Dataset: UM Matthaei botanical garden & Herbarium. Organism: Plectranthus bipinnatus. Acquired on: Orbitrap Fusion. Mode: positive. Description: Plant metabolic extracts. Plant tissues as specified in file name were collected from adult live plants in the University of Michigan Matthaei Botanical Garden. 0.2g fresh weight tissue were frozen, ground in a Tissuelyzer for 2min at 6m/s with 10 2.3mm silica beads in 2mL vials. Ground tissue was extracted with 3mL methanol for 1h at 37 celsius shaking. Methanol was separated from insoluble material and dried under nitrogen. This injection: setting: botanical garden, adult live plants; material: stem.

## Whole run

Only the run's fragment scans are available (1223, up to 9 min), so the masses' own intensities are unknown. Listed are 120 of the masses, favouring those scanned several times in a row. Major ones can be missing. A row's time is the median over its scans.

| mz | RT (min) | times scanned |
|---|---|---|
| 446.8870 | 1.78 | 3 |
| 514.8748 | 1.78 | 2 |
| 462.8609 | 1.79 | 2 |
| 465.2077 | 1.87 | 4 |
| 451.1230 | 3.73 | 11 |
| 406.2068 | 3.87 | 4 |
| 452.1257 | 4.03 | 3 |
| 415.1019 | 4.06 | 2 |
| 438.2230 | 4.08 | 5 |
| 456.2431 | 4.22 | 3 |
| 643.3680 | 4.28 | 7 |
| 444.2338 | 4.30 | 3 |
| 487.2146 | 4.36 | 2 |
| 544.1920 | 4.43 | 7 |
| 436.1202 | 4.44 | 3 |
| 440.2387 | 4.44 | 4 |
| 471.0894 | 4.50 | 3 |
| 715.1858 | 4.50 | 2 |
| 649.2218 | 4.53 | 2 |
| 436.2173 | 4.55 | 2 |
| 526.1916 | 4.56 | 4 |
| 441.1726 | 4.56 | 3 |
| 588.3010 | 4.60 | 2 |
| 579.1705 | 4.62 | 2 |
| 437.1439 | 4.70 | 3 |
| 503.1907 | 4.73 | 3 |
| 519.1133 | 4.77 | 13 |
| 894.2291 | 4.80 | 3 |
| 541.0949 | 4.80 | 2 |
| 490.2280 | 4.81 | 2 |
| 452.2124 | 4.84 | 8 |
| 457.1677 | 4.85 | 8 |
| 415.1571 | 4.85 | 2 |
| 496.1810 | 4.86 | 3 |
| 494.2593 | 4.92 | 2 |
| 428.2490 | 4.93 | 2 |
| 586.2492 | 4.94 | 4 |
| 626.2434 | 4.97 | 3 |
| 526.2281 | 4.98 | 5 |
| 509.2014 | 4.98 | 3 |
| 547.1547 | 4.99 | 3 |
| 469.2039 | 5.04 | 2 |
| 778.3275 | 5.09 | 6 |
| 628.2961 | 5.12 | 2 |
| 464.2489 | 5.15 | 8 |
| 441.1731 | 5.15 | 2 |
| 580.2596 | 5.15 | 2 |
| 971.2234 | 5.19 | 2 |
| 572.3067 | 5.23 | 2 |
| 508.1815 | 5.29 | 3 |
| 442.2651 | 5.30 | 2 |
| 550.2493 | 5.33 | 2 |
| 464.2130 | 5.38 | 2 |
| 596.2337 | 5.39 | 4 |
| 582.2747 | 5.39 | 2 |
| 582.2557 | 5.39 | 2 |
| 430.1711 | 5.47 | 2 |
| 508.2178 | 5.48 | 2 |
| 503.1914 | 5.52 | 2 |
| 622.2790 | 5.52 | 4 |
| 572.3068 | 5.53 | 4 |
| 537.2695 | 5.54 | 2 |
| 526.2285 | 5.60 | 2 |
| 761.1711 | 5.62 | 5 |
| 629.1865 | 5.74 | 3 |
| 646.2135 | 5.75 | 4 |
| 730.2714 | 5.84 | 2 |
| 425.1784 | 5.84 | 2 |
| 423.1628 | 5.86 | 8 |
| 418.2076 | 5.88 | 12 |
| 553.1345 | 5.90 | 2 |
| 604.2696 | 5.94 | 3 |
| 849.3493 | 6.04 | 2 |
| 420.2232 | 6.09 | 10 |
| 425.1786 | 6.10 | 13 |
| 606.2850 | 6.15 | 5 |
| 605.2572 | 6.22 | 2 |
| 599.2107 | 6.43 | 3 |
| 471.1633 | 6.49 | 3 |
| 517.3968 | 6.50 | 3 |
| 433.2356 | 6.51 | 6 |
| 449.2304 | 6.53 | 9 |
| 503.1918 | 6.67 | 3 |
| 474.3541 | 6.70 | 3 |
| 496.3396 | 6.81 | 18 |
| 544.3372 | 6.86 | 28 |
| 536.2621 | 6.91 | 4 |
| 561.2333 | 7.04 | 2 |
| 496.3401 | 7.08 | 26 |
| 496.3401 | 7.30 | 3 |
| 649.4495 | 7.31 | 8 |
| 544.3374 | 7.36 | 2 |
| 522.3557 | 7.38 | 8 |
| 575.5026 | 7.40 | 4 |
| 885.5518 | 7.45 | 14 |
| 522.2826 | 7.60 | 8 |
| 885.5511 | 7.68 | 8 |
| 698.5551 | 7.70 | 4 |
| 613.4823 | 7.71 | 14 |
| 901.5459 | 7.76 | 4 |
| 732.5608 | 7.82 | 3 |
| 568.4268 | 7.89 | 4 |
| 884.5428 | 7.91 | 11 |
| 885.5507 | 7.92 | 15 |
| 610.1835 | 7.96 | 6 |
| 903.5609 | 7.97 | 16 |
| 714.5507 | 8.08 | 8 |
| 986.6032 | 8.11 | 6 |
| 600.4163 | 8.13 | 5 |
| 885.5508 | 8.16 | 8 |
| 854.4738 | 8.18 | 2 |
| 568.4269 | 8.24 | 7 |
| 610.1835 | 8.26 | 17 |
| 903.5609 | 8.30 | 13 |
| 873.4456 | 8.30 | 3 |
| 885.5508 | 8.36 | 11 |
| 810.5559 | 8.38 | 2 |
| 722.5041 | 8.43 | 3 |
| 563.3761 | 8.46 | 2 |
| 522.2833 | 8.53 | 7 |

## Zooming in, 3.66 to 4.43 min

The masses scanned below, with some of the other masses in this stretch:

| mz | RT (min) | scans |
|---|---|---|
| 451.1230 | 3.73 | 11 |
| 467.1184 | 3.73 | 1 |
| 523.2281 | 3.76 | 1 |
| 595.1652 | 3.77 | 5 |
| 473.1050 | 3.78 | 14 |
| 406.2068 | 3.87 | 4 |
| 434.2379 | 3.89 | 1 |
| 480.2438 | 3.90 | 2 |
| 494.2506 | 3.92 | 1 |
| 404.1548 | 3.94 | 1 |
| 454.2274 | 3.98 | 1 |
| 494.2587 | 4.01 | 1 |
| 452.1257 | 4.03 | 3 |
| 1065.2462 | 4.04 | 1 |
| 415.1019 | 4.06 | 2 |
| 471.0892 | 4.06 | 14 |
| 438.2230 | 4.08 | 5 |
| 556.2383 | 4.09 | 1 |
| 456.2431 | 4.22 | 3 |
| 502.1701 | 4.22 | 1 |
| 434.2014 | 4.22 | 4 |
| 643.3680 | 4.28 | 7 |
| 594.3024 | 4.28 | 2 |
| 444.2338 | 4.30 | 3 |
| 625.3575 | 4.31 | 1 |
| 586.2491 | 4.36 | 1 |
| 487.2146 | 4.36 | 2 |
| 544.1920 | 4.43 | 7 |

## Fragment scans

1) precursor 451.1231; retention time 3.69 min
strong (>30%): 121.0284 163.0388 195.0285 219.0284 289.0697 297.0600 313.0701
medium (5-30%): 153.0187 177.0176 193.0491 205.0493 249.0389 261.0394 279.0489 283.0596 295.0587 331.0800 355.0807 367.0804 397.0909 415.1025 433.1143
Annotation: Mass differences fit 3 H2O to 397.0909, C6H10O5 to 289.0697. [M+H]+ of C21H22O11; best candidate, uncertain: 6C-glucosyl-2-hydroxynaringenin, O=C(CC(=O)c1c(O)cc(O)c(C2OC(CO)C(O)C(O)C2O)c1O)c1ccc(O)cc1. Confidence 0.55.
Ranked candidates for C21H22O11 [M+H]+:
6C-glucosyl-2-hydroxynaringenin, O=C(CC(=O)c1c(O)cc(O)c(C2OC(CO)C(O)C(O)C2O)c1O)c1ccc(O)cc1 0.55
O=C1CC(O)(c2ccc(O)cc2)Oc2c1c(O)cc(O)c2C1OC(CO)C(O)C(O)C1O 0.05
not listed 0.40

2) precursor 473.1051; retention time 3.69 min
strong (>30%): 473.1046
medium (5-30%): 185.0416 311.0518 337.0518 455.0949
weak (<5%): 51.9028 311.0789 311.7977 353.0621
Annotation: Elutes with scan 1, and together they fit one molecule, C21H22O11, as [M+H]+ there and [M+Na]+ here. That would make the ion C21H22NaO11+.

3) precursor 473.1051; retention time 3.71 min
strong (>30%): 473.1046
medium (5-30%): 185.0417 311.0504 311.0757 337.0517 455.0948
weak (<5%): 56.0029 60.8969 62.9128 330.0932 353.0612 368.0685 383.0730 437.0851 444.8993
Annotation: Comes out with scan 1, and together they fit one molecule, C21H22O11, as [M+H]+ there and [M+Na]+ here. So this ion is probably C21H22NaO11+.

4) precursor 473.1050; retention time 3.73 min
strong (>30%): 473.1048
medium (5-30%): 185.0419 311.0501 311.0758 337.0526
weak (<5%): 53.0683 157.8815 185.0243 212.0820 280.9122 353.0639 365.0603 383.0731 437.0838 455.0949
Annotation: Elutes with scan 1, and together they fit one molecule, C21H22O11, as [M+H]+ there and [M+Na]+ here. The ion is then C21H22NaO11+.

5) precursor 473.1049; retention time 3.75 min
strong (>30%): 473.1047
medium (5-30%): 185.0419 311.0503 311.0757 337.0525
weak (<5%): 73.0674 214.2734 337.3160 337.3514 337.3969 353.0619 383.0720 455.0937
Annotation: Elutes with scan 1, and together they fit one molecule, C21H22O11, as [M+H]+ there and [M+Na]+ here. The ion is then C21H22NaO11+.

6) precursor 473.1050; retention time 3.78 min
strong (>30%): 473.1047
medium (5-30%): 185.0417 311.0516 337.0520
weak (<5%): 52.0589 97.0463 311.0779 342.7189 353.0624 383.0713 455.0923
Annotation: Comes out with scan 1, and the two masses fit one molecule, C21H22O11, as [M+H]+ there and [M+Na]+ here. That would make the ion C21H22NaO11+.

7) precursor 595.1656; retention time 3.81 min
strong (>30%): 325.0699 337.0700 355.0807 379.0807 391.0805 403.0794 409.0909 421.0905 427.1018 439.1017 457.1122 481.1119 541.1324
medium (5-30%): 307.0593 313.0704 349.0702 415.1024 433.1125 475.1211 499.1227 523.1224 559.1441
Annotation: [M+H]+ of Vicenin 2 (C27H30O15); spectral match. O=c1cc(-c2ccc(O)cc2)oc2c(C3OC(CO)C(O)C(O)C3O)c(O)c(C3OC(CO)C(O)C(O)C3O)c(O)c12

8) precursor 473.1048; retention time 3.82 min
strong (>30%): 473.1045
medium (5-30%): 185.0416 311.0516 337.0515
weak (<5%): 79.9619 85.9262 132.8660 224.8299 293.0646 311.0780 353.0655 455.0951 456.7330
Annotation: Comes out with scan 1, and together they fit one molecule, C21H22O11, as [M+H]+ there and [M+Na]+ here. That would make the ion C21H22NaO11+.

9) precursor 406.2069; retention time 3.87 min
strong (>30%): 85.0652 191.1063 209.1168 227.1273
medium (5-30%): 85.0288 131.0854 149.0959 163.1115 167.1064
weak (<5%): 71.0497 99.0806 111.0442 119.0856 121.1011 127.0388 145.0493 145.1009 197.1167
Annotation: Level 2: 12:4+3O fatty acyl hexoside | C18H28O9 | [M+NH4]+ | O=C(O)CC1CCC(=O)C1CC=CCCOC1OC(CO)C(O)C(O)C1O No standard was run, so an isomer is possible. Compound class: Fatty Acyls.

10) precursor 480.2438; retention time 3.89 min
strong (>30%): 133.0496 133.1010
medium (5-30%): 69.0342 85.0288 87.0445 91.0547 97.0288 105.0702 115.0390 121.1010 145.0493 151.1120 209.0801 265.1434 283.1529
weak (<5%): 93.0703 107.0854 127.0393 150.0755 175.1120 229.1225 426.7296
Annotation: Likely formula C21H34O11 ([M+NH4]+, ion C21H38NO11+). Confidence 0.98. Likely class: Prenol lipids.

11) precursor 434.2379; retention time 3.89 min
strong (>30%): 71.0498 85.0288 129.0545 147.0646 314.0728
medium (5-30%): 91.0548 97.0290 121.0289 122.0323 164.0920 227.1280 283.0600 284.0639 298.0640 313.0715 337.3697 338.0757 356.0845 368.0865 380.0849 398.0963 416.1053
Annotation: Ion formula probably C20H36NO9+. Confidence 0.69.

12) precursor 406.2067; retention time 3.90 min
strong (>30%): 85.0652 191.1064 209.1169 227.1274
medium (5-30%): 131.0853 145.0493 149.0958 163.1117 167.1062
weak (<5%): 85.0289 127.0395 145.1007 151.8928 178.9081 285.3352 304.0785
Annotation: [M+NH4]+, C18H28O9, O=C(O)CC1CCC(=O)C1CC=CCCOC1OC(CO)C(O)C(O)C1O, 12:4+3O fatty acyl hexoside [level 2] Stereochemistry is not determined.

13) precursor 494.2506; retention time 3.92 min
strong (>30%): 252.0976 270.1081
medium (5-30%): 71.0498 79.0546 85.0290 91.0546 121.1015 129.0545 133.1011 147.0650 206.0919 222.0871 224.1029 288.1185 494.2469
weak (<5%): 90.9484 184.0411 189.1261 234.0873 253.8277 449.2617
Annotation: Small ions: 147.0650 C6H11O4+, 133.1011 C10H13+, 129.0545 C6H9O3+, 121.1015 C9H13+, 91.0546 C7H7+.

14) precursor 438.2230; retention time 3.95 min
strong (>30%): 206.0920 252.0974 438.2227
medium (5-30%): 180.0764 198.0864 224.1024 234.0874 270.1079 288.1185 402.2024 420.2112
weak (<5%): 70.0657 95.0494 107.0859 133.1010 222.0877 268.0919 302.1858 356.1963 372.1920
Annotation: Mass differences fit H2O to 420.2112. Ion formula probably C21H32N3O7+. Confidence 0.51.

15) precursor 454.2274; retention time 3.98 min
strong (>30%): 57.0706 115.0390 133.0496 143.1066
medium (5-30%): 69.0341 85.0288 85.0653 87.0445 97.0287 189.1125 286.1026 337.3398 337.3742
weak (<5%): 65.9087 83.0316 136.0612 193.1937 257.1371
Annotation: Ion formula probably C19H36NO11+. A better scan would help confirm this. Confidence 0.66.
Ranked candidates for C19H32O11 [M+NH4]+:
CC(=O)CCC=C(C)COC1OC(COC2OCC(O)(CO)C2O)C(O)C(O)C1O (in silico) 0.10
not listed 0.90

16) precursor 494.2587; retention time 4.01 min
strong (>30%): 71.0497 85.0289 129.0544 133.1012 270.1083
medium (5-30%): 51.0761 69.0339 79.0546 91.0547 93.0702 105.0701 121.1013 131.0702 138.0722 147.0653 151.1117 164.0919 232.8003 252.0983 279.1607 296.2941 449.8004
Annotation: Small ions: 147.0653 C6H11O4+, 133.1012 C10H13+, 129.0544 C6H9O3+, 121.1013 C9H13+, 79.0546 C6H7+.

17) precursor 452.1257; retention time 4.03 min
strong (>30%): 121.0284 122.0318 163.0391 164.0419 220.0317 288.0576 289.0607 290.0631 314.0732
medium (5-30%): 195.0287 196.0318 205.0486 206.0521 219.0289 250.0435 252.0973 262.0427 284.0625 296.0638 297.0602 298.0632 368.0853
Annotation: Probably not a sample metabolite as such: calcium adduct ion, CaC16H30NO9S+. Confidence 0.60.

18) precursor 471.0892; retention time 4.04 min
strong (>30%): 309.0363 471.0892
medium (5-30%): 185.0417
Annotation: Likely formula C21H20O11 ([M+Na]+, ion C21H20NaO11+). Confidence 0.97.
Ranked candidates for C21H20O11 [M+Na]+:
Maritimetin-6-O-glucoside, O=C1C(=Cc2ccc(O)c(O)c2)Oc2c1ccc(OC1OC(CO)C(O)C(O)C1O)c2O 0.10
not listed 0.90

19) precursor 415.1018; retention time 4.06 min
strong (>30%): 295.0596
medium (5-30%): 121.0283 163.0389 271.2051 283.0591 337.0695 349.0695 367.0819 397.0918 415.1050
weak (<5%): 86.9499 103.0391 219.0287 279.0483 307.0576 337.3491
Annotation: Composition C21H19O9+; not identified further. Confidence 1.00.

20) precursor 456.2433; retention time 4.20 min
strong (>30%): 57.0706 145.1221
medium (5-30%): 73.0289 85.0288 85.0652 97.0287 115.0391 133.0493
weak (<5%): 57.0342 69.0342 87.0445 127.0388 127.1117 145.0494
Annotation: Likely formula C19H34O11 ([M+NH4]+, ion C19H38NO11+). Confidence 0.99. Likely class: Fatty Acyls.

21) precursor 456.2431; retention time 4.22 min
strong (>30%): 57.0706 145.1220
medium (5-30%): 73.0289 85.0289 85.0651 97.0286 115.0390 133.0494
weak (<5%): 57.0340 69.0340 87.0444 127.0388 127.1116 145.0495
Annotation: Likely formula C19H34O11 ([M+NH4]+, ion C19H38NO11+). Confidence 0.99. Likely class: Fatty Acyls.

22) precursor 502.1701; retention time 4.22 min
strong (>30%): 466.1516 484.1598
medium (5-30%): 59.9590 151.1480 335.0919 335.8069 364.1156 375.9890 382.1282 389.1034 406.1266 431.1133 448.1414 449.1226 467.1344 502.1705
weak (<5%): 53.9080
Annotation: Mass differences fit H2O to 484.1598. Likely formula C25H27NO10 ([M+H]+, ion C25H28NO10+). Confidence 0.81.

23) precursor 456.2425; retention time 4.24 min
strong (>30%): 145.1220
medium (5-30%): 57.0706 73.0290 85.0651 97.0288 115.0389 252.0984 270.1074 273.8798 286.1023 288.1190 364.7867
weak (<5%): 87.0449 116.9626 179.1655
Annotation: Likely formula C19H34O11 ([M+NH4]+, ion C19H38NO11+). Confidence 0.94. Likely class: Fatty Acyls.

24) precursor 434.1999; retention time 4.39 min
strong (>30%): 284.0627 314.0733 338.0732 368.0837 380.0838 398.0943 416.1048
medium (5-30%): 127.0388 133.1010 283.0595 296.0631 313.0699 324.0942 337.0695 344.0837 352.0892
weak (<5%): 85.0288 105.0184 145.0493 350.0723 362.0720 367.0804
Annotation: Composition C17H33NNaO10+; not identified further. This ion alone may not settle the call. Much of the strong signal is not assigned to this ion.

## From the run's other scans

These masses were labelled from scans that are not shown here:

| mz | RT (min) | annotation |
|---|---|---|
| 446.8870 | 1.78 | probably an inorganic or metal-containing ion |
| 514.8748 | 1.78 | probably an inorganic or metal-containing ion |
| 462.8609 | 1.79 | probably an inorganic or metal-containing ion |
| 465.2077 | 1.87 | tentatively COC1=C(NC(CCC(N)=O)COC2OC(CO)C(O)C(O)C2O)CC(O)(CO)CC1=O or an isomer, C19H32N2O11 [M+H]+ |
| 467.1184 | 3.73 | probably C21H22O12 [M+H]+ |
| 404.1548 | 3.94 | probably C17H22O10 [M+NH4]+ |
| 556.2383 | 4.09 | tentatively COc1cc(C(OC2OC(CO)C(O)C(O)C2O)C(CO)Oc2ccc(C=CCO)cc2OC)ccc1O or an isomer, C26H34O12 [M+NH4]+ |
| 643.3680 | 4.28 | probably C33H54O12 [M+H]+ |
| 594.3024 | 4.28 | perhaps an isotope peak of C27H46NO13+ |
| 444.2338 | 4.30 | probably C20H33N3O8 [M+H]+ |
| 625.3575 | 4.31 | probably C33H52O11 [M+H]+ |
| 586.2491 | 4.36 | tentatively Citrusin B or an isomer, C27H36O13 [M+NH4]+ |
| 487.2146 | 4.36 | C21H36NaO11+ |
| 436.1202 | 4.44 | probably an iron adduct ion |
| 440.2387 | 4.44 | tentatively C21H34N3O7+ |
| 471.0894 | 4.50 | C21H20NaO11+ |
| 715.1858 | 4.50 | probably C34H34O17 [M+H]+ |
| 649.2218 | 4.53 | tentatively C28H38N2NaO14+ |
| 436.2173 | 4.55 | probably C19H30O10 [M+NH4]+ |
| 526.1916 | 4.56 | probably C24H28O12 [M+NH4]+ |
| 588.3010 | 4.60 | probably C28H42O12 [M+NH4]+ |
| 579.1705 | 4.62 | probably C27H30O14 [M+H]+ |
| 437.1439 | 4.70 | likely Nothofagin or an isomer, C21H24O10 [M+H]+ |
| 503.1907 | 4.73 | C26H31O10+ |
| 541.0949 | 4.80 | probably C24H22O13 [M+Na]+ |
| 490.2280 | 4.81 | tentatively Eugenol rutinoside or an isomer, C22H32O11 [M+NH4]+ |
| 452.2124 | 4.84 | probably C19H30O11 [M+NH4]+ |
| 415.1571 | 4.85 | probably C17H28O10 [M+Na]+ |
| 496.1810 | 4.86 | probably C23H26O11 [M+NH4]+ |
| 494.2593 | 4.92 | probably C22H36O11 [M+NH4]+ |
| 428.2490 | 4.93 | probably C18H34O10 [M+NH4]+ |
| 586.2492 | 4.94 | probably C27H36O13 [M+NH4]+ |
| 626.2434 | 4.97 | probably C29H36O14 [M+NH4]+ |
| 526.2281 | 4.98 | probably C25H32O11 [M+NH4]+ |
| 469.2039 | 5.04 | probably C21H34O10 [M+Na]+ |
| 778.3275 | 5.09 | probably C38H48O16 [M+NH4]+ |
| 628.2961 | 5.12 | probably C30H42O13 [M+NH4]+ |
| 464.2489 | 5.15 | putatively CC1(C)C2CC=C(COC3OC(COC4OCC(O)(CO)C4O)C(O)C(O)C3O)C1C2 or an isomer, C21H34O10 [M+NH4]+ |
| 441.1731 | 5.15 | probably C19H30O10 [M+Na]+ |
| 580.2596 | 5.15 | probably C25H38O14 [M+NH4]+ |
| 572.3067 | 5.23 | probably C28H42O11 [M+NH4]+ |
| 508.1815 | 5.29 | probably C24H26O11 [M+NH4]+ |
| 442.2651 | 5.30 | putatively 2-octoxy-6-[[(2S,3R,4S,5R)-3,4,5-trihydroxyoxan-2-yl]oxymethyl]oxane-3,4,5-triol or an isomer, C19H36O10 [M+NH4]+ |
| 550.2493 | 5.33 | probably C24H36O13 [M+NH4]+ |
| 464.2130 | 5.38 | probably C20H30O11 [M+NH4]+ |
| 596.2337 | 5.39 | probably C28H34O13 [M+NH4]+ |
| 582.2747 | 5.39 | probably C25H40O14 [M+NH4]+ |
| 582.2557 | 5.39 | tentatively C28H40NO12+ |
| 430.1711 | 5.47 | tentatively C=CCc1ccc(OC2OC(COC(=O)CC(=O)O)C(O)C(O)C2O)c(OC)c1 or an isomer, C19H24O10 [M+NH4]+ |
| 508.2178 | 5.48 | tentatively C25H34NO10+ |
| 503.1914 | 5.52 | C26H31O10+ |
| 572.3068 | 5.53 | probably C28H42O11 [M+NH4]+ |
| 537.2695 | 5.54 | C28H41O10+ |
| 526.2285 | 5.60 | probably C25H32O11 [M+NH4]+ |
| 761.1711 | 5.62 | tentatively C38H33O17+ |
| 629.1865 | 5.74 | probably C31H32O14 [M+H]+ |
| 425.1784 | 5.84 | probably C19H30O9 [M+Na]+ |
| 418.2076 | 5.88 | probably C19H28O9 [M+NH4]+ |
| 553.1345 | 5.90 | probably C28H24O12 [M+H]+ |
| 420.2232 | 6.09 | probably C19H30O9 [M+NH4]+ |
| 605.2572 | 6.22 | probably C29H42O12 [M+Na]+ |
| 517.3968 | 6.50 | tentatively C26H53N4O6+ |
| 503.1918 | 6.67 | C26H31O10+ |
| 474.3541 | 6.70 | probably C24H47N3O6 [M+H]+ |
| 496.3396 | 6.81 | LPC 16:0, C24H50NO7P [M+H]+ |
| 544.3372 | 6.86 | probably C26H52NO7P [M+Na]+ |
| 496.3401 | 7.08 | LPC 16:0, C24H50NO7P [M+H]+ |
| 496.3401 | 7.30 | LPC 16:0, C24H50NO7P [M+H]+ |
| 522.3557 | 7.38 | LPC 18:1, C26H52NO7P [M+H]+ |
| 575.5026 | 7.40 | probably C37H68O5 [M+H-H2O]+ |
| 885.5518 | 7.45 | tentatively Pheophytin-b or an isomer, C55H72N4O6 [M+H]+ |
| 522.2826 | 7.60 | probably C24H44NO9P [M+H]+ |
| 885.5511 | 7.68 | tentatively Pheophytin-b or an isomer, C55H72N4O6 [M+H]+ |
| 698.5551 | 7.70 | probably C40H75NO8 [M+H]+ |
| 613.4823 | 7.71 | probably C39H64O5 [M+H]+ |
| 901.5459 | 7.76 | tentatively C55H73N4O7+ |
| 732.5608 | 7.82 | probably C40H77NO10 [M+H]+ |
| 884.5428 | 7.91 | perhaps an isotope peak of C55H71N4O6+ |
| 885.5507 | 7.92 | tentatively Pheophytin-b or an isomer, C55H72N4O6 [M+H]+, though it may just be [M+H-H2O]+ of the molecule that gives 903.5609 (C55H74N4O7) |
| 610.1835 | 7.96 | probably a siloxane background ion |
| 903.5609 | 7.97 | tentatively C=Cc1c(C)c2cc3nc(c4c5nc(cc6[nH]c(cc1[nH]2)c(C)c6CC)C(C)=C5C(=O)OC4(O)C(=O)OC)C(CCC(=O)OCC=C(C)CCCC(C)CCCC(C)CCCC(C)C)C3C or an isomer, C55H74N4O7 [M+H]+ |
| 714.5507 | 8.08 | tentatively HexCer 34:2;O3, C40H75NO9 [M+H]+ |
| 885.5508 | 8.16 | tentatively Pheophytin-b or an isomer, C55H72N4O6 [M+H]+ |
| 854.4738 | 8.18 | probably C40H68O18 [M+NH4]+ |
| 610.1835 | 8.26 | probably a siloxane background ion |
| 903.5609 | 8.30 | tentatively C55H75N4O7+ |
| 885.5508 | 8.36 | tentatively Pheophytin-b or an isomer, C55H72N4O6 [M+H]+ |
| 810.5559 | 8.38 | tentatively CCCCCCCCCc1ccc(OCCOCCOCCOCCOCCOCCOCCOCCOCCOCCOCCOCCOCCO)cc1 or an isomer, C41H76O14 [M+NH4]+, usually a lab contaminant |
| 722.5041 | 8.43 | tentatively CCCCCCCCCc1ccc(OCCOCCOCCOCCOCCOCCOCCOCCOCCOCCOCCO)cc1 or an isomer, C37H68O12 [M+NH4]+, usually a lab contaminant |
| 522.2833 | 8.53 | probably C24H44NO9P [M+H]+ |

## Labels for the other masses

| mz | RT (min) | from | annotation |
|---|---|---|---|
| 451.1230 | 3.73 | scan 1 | tentatively 6C-glucosyl-2-hydroxynaringenin, C21H22O11 [M+H]+ |
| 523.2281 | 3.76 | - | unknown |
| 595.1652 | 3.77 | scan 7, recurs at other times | putatively Vicenin 2, C27H30O15 [M+H]+ (perhaps background, or a peak's tail) |
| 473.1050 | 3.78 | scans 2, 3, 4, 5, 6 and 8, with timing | probably [M+Na]+ of the molecule that gives 451.1230 (tentatively 6C-glucosyl-2-hydroxynaringenin) |
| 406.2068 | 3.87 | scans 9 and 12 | putatively 12:4+3O fatty acyl hexoside or an isomer, C18H28O9 [M+NH4]+ |
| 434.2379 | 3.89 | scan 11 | tentatively C20H36NO9+ |
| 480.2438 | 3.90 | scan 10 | probably C21H34O11 [M+NH4]+ |
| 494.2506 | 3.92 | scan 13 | unknown |
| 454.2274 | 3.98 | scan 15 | tentatively C19H36NO11+ |
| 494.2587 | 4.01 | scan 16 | unknown |
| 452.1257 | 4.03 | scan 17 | probably a calcium adduct ion |
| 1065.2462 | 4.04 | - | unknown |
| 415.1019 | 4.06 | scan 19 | C21H19O9+ |
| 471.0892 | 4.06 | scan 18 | probably C21H20O11 [M+Na]+ |
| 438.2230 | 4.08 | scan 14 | tentatively C21H32N3O7+ |
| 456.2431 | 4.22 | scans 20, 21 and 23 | probably C19H34O11 [M+NH4]+ |
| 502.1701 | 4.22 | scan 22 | probably C25H27NO10 [M+H]+ |
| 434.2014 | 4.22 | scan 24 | probably C17H33NNaO10+ (the spectrum may be mixed) |
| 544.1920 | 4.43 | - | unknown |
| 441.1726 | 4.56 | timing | probably [M+Na]+ of the molecule that gives 436.2173 (C19H30O10) |
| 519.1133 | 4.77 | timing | probably [M+H]+ of the molecule that gives 541.0949 (C24H22O13) |
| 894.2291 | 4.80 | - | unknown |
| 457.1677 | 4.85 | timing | probably [M+Na]+ of the molecule that gives 452.2124 (C19H30O11) |
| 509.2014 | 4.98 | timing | probably [M+H]+ of the molecule that gives 526.2281 (C25H32O11) |
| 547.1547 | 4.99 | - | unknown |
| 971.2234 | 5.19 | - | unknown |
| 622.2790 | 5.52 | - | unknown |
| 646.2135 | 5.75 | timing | probably [M+NH4]+ of the molecule that gives 629.1865 (C31H32O14) |
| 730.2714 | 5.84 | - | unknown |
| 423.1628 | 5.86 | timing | probably [M+Na]+ of the molecule that gives 418.2076 (C19H28O9) |
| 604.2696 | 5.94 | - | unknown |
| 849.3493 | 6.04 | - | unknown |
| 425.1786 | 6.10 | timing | probably [M+Na]+ of the molecule that gives 420.2232 (C19H30O9) |
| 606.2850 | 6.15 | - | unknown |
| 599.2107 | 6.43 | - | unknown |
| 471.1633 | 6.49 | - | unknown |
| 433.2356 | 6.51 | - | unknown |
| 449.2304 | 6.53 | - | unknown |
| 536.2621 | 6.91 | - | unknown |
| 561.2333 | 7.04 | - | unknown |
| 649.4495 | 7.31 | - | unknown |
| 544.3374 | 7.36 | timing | probably [M+Na]+ of the molecule that gives 522.3557 (LPC 18:1) |
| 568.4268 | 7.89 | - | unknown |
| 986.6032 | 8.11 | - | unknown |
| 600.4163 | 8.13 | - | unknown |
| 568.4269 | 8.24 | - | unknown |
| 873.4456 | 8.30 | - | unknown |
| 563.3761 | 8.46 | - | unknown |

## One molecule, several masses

- At 3.73 min, 2 masses probably come from one molecule, tentatively 6C-glucosyl-2-hydroxynaringenin (C21H22O11): 451.1230 [M+H]+ and 473.1050 [M+Na]+.
- At 4.55 min, 2 masses probably come from one molecule, C19H30O10: 436.2173 [M+NH4]+ and 441.1726 [M+Na]+.
- At 4.80 min, 2 masses probably come from one molecule, C24H22O13: 541.0949 [M+Na]+ and 519.1133 [M+H]+.
- At 4.84 min, 2 masses probably come from one molecule, C19H30O11: 452.2124 [M+NH4]+ and 457.1677 [M+Na]+.
- At 4.98 min, 2 masses probably come from one molecule, C25H32O11: 526.2281 [M+NH4]+ and 509.2014 [M+H]+.
- At 5.74 min, 2 masses probably come from one molecule, C31H32O14: 629.1865 [M+H]+ and 646.2135 [M+NH4]+.
- At 5.88 min, 2 masses probably come from one molecule, C19H28O9: 418.2076 [M+NH4]+ and 423.1628 [M+Na]+.
- At 6.09 min, 2 masses probably come from one molecule, C19H30O9: 420.2232 [M+NH4]+ and 425.1786 [M+Na]+.
- At 7.38 min, 2 masses probably come from one molecule, LPC 18:1 (C26H52NO7P): 522.3557 [M+H]+ and 544.3374 [M+Na]+.